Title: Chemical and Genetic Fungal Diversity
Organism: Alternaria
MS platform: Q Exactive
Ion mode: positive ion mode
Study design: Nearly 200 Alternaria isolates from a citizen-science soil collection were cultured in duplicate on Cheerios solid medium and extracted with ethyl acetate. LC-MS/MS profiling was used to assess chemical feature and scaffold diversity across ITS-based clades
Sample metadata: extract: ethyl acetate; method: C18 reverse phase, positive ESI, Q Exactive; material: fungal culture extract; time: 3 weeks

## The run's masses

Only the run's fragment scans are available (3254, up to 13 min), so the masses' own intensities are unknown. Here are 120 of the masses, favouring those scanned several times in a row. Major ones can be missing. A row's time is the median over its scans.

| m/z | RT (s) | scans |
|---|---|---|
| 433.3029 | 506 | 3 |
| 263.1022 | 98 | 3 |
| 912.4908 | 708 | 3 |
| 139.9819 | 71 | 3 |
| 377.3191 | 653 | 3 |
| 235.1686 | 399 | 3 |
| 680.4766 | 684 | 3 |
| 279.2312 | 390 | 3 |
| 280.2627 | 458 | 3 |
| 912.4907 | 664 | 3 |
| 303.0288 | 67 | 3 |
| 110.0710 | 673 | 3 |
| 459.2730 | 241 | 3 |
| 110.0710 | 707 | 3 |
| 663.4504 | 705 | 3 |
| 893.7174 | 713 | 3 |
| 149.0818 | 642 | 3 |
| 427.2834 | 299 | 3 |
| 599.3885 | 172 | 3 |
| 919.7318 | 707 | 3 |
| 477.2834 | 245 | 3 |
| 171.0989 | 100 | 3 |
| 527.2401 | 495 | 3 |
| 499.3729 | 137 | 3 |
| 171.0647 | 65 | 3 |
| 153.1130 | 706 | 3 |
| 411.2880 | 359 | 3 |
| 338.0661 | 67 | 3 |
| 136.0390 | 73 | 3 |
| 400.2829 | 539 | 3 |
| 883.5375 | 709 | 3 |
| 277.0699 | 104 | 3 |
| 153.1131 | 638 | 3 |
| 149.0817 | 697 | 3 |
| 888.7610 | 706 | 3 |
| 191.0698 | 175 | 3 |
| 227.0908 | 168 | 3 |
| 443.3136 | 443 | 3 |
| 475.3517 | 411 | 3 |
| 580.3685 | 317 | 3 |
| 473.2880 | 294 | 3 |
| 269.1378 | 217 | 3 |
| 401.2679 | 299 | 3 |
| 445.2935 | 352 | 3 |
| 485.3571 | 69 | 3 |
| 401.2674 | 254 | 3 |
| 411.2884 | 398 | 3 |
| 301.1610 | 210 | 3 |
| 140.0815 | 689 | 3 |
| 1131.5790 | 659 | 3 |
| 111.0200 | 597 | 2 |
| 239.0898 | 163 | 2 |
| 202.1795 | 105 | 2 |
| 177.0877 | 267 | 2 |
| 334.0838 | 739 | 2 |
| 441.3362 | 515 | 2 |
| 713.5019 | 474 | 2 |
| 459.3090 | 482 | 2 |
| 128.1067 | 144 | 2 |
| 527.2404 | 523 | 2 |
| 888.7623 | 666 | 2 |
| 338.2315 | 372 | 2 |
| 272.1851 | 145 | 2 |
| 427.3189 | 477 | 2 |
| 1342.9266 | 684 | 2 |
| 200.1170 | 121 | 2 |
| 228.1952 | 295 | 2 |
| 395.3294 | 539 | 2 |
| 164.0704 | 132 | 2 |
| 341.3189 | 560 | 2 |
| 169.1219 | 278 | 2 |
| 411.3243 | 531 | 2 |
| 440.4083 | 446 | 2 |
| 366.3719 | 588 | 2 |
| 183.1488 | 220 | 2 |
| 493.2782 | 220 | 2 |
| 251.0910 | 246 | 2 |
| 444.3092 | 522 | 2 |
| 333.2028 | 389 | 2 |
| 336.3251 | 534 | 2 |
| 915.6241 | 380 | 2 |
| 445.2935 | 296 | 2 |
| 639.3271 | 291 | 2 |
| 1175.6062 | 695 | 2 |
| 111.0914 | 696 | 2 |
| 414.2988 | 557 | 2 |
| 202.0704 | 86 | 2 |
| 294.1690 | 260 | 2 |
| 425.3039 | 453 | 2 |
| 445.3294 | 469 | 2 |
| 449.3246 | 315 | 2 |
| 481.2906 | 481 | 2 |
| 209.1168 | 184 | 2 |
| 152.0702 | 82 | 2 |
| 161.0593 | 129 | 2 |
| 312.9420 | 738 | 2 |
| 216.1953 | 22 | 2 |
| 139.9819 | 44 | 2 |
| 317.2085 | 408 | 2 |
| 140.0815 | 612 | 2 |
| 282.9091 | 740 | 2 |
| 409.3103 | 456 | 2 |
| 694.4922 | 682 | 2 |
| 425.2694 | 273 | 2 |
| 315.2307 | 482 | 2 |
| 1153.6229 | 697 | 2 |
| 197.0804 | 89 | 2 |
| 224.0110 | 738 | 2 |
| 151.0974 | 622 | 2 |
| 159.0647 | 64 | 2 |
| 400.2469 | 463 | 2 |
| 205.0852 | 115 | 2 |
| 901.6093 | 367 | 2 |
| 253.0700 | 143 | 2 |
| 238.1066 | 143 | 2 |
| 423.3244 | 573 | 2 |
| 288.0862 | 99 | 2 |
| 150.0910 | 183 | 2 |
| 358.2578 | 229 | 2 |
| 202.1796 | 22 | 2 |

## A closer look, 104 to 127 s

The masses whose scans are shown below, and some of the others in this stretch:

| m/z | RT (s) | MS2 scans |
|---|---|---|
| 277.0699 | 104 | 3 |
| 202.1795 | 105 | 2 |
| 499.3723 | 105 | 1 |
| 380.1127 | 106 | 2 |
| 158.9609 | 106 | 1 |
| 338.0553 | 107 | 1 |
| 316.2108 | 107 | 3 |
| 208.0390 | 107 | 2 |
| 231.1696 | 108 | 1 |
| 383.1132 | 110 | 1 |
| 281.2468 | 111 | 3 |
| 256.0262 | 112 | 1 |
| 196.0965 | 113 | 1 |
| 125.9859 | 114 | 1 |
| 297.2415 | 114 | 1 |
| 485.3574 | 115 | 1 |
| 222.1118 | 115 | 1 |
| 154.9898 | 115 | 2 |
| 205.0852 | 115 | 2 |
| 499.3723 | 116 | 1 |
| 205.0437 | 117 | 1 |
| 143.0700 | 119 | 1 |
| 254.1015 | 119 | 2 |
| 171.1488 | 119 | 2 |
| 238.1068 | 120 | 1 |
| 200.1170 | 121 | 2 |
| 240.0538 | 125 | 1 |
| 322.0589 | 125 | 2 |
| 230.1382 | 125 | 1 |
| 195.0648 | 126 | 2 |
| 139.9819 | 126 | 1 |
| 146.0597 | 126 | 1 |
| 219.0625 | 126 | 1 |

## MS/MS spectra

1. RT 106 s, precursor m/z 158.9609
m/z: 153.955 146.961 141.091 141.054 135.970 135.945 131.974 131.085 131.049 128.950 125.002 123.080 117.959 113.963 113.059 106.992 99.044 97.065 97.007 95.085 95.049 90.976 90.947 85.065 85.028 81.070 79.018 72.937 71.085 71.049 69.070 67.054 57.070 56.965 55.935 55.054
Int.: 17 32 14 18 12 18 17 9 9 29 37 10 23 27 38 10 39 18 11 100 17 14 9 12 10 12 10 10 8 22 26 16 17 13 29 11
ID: Reads as iron adduct ion (FeC3H5NO3+).

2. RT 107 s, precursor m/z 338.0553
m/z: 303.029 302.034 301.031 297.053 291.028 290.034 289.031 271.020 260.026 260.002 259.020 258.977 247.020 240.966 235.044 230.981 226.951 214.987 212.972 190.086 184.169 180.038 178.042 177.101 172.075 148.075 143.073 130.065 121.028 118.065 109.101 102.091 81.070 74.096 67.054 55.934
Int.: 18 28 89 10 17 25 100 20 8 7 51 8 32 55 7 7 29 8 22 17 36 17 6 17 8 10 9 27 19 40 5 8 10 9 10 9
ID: Reads as inorganic or metal-containing ion. This scan alone may not settle the call.

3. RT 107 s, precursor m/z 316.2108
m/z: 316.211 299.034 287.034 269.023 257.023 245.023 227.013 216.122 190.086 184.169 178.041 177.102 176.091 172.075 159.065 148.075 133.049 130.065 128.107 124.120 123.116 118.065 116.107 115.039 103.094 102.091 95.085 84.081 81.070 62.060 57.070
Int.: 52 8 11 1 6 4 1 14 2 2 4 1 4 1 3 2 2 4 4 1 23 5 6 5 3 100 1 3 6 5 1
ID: [M+H]+ of C16H29NO5; a weak lead is COC(=O)CCC(=O)OCCN1C(C)(C)CC(O)CC1(C)C or something close to it.
Assigned peaks: 62.060 C2H8NO+; 81.070 C6H9+; 102.091 C5H12NO+; 115.039 C5H7O3+; 116.107 C6H14NO+; 118.065 C8H8N+; 123.116 C9H15+; 128.107 C7H14NO+; 130.065 C9H8N+; 176.091 C7H14NO4+; 216.122 C10H18NO4+; 316.211 C16H30NO5+ (precursor)
Structure candidates for C16H29NO5 [M+H]+, most likely first: COC(=O)CCC(=O)OCCN1C(C)(C)CC(O)CC1(C)C 0.16; C=C(CC(=O)OC)OOCCN1C(C)(C)CC(O)CC1(C)C 0.06; COC(=O)CCC(=O)OCCN1C(C)(C)CCC(O)C1(C)C 0.05; COC(=O)CCC(=O)OC1CC(C)(C)N(CCO)C(C)(C)C1 (in silico) 0.03; other 0.70

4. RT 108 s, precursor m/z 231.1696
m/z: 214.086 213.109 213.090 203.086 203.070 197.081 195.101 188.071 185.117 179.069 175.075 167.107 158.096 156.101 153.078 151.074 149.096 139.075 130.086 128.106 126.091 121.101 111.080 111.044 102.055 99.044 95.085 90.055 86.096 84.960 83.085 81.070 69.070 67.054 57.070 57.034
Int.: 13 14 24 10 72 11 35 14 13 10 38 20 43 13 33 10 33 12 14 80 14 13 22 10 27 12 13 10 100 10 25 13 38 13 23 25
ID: Likely formula C11H19NO3 ([M+NH4]+, ion C11H23N2O3+). This scan alone may not settle the call.
Assigned peaks: 57.034 C3H5O+; 57.070 C4H9+; 67.054 C5H7+; 69.070 C5H9+; 81.070 C6H9+; 83.085 C6H11+; 86.096 C5H12N+; 90.055 C3H8NO2+; 95.085 C7H11+; 99.044 C5H7O2+; 102.055 C4H8NO2+; 111.044 C6H7O2+; 111.080 C7H11O+; 121.101 C9H13+; 126.091 C7H12NO+; 128.106 C7H14NO+; 130.086 C6H12NO2+; 139.075 C8H11O2+; 149.096 C10H13O+; 153.078 C8H11NO2+•; 156.101 C8H14NO2+ (C3H9NO lost); 167.107 C10H15O2+; 185.117 C10H17O3+ (CH6N2 lost)

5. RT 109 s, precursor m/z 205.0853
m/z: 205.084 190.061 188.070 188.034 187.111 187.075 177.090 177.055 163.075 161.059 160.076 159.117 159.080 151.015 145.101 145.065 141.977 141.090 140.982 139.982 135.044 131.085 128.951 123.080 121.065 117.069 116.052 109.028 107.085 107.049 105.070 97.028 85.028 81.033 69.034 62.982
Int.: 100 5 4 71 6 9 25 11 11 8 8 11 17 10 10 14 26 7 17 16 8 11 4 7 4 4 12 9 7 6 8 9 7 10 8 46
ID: Precursor loses CO to 177.090, C2H2O to 163.075, CH2O2 to 159.080, C2H4O2 to 145.065. Low-mass fragments fit 145.101 C11H13+, 141.090 C8H13O2+, 131.085 C10H11+, 123.080 C8H11O+, 121.065 C8H9O+, 117.069 C9H9+, 109.028 C6H5O2+, 107.085 C8H11+, 107.049 C7H7O+, 105.070 C8H9+, 97.028 C5H5O2+, 85.028 C4H5O2+, 81.033 C5H5O+, 69.034 C4H5O+.

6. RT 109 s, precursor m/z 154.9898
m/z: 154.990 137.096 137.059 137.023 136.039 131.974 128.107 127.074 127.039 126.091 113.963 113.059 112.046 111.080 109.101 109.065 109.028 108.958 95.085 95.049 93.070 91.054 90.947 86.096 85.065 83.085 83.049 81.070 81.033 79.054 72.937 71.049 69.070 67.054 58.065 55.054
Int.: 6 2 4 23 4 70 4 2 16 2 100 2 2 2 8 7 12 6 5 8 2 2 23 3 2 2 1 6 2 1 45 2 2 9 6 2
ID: Reads as iron adduct ion (FeC4H7N2O+).

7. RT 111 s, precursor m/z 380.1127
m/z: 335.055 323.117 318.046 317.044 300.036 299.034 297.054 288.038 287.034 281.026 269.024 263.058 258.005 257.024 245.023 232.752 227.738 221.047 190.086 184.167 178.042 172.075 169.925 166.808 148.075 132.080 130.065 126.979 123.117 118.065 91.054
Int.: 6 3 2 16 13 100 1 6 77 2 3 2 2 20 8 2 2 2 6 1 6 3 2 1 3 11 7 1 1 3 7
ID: Low-mass fragments fit 132.080 C9H10N+, 130.065 C9H8N+, 91.054 C7H7+.

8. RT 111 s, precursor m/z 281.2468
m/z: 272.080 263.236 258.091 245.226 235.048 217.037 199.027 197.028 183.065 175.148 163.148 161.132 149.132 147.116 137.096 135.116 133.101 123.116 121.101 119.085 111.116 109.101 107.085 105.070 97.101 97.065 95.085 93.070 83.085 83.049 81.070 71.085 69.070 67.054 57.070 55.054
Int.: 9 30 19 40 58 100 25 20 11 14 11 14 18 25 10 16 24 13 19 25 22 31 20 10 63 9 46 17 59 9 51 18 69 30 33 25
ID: Ion formula C18H33O2+; adduct and structure open. Class: Fatty Acyls.
Assigned peaks: 55.054 C4H7+; 57.070 C4H9+; 67.054 C5H7+; 69.070 C5H9+; 71.085 C5H11+; 81.070 C6H9+; 83.049 C5H7O+; 83.085 C6H11+; 93.070 C7H9+; 95.085 C7H11+; 97.065 C6H9O+; 97.101 C7H13+; 105.070 C8H9+; 107.085 C8H11+; 109.101 C8H13+; 111.116 C8H15+; 119.085 C9H11+; 121.101 C9H13+; 123.116 C9H15+; 133.101 C10H13+; 135.116 C10H15+; 137.096 C9H13O+; 147.116 C11H15+; 149.132 C11H17+; 163.148 C12H19+; 245.226 C18H29+ (2 H2O lost); 263.236 C18H31O+ (H2O lost)

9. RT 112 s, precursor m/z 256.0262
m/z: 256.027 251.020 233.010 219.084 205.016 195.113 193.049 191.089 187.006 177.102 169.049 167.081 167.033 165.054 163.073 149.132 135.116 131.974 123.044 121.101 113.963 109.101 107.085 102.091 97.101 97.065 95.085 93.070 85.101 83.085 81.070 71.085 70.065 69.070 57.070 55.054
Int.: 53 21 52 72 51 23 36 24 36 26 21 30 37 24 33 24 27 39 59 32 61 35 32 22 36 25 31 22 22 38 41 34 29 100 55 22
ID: Low-mass fragments fit 123.044 C7H7O2+, 97.065 C6H9O+, 93.070 C7H9+, 81.070 C6H9+, 70.065 C4H8N+, 55.054 C4H7+. Often a marker: 70.065 (proline immonium); isomers are possible.

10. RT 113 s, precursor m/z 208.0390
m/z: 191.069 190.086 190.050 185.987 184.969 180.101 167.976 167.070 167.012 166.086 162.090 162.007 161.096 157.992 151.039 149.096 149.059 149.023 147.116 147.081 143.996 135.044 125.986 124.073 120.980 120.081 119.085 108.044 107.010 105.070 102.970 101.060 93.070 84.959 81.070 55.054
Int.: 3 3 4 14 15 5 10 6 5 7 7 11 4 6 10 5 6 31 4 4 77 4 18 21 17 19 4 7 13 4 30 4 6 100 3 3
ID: Reads as calcium adduct ion (CaC7H10N3O2+).

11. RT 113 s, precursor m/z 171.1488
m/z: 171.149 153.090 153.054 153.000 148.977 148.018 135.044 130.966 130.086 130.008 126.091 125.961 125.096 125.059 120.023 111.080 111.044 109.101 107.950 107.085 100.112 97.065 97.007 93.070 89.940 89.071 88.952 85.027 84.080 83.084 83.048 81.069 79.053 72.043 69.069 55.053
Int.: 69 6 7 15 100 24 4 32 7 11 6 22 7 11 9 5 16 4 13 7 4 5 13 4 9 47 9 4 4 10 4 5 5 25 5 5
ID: Best ion formula, uncertain: C9H19N2O+. Some main peaks are unassigned, so the spectrum may be mixed.

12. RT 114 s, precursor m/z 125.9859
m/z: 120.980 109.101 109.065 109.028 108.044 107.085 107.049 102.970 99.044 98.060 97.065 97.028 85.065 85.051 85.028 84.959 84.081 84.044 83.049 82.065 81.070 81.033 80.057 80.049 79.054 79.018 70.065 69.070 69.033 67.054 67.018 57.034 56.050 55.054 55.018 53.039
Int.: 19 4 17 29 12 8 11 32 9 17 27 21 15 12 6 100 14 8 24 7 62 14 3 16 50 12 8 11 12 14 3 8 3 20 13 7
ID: Low-mass fragments fit 79.018 C5H3O+.

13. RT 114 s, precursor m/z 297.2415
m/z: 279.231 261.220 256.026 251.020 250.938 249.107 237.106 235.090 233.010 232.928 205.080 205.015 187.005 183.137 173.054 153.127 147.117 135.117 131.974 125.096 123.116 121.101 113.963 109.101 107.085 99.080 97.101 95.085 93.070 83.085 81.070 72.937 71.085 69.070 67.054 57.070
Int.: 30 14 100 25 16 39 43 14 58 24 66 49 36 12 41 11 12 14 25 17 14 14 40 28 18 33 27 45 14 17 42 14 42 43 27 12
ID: Ion formula C18H33O3+; adduct and structure open. Some main peaks are unassigned, so the spectrum may be mixed.

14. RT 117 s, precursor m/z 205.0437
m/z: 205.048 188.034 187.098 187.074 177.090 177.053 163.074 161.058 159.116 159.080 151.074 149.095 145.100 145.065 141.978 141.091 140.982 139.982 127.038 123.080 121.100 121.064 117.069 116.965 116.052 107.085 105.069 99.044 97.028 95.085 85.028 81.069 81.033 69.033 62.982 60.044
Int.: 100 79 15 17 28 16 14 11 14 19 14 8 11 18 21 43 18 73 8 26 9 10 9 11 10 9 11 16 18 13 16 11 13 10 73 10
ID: Low-mass fragments fit 117.069 C9H9+, 105.069 C8H9+, 60.044 C2H6NO+.

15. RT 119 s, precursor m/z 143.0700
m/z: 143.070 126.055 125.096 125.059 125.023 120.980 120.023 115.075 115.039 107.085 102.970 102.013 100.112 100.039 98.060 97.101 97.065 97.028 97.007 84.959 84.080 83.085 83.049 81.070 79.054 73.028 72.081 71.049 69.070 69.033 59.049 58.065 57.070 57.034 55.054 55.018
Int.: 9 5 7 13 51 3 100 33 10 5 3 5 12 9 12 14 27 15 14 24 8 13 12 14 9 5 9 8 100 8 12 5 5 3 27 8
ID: Ion formula C7H11O3+; adduct and structure open.
Assigned peaks: 55.018 C3H3O+ (C4H8O2 lost); 55.054 C4H7+ (C3H4O3 lost); 57.070 C4H9+ (C3H2O3 lost); 59.049 C3H7O+ (C4H4O2 lost); 69.033 C4H5O+ (C3H6O2 lost); 69.070 C5H9+ (C2H2O3 lost); 71.049 C4H7O+ (C3H4O2 lost); 73.028 C3H5O2+ (C4H6O lost); 79.054 C6H7+ (CH2O2 + H2O lost); 81.070 C6H9+ (CH2O3 lost); 83.049 C5H7O+ (C2H4O2 lost); 97.028 C5H5O2+ (C2H6O lost); 97.065 C6H9O+ (CH2O2 lost); 115.039 C5H7O3+ (C2H4 lost); 115.075 C6H11O2+ (CO lost); 125.059 C7H9O2+ (H2O lost); 143.070 C7H11O3+ (precursor)

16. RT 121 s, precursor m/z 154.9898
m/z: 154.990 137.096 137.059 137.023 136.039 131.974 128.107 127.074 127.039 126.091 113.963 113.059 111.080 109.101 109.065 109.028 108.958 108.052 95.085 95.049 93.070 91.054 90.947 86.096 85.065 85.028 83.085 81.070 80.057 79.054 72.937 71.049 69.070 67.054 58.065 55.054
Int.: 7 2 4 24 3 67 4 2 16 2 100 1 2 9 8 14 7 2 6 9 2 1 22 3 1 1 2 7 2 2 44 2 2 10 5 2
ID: Reads as iron adduct ion (FeC4H7N2O+).

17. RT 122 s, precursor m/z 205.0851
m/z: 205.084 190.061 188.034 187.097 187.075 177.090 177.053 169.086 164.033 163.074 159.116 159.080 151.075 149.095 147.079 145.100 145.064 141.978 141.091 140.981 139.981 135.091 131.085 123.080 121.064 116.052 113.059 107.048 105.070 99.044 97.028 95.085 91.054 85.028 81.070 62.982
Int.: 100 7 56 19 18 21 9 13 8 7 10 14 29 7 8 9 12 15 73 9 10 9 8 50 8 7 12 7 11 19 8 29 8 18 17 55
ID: Ion formula C12H13O3+; adduct and structure open. This scan alone may not settle the call.

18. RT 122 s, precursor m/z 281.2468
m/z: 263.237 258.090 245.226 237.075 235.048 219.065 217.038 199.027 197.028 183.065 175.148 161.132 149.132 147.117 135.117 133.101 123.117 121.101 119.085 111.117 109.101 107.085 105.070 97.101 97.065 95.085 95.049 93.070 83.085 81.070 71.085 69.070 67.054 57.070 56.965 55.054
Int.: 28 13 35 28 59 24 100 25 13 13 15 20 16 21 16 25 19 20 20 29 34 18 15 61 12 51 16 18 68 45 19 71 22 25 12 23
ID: Ion formula C18H33O2+; adduct and structure open. Class: Fatty Acyls.
Assigned peaks: 55.054 C4H7+; 57.070 C4H9+; 67.054 C5H7+; 69.070 C5H9+; 71.085 C5H11+; 81.070 C6H9+; 83.085 C6H11+; 93.070 C7H9+; 95.049 C6H7O+; 95.085 C7H11+; 97.065 C6H9O+; 97.101 C7H13+; 105.070 C8H9+; 107.085 C8H11+; 109.101 C8H13+; 111.117 C8H15+; 119.085 C9H11+; 121.101 C9H13+; 123.117 C9H15+; 133.101 C10H13+; 135.117 C10H15+; 147.117 C11H15+; 149.132 C11H17+; 245.226 C18H29+ (2 H2O lost); 263.237 C18H31O+ (H2O lost)

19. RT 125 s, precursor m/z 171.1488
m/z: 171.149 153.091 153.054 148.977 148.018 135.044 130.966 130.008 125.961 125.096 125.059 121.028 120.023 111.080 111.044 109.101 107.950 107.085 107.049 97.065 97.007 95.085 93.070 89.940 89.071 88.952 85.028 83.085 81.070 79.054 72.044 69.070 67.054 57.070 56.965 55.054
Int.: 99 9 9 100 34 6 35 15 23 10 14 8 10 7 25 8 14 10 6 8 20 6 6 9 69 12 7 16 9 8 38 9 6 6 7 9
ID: Best ion formula, uncertain: C9H19N2O+. Some main peaks are unassigned, so the spectrum may be mixed.

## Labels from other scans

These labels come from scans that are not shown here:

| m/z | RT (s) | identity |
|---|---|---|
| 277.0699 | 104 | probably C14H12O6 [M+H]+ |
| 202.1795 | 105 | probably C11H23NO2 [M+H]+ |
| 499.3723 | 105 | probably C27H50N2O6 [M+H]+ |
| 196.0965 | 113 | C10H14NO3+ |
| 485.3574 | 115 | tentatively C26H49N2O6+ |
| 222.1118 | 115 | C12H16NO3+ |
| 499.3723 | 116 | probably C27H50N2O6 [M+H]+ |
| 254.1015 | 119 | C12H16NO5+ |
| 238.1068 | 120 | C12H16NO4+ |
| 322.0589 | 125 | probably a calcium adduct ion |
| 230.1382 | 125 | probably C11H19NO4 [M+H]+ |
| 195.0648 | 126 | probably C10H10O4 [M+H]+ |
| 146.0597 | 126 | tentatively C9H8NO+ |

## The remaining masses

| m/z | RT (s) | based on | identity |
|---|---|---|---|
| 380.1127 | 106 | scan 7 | not assigned |
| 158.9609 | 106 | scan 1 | probably an iron adduct ion |
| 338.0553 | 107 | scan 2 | probably an inorganic or metal-containing ion |
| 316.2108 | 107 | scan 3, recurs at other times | tentatively COC(=O)CCC(=O)OCCN1C(C)(C)CC(O)CC1(C)C or an isomer, C16H29NO5 [M+H]+, usually a lab contaminant (perhaps background, or a peak's tail) |
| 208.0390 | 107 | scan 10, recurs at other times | probably a calcium adduct ion (perhaps background, or a peak's tail) |
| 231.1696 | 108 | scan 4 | probably C11H19NO3 [M+NH4]+ |
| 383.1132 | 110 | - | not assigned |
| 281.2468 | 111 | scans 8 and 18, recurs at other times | C18H33O2+ (perhaps background, or a peak's tail) |
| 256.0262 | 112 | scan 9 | not assigned |
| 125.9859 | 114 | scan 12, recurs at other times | not assigned (perhaps background, or a peak's tail) |
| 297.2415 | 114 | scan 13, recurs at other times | probably C18H33O3+ (the spectrum may be mixed) (perhaps background, or a peak's tail) |
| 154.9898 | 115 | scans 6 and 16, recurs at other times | probably an iron adduct ion (perhaps background, or a peak's tail) |
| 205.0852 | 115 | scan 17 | probably C12H13O3+ |
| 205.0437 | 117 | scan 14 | not assigned |
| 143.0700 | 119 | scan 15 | C7H11O3+ |
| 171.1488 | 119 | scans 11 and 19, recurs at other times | tentatively C9H19N2O+ (the spectrum may be mixed) (perhaps background, or a peak's tail) |
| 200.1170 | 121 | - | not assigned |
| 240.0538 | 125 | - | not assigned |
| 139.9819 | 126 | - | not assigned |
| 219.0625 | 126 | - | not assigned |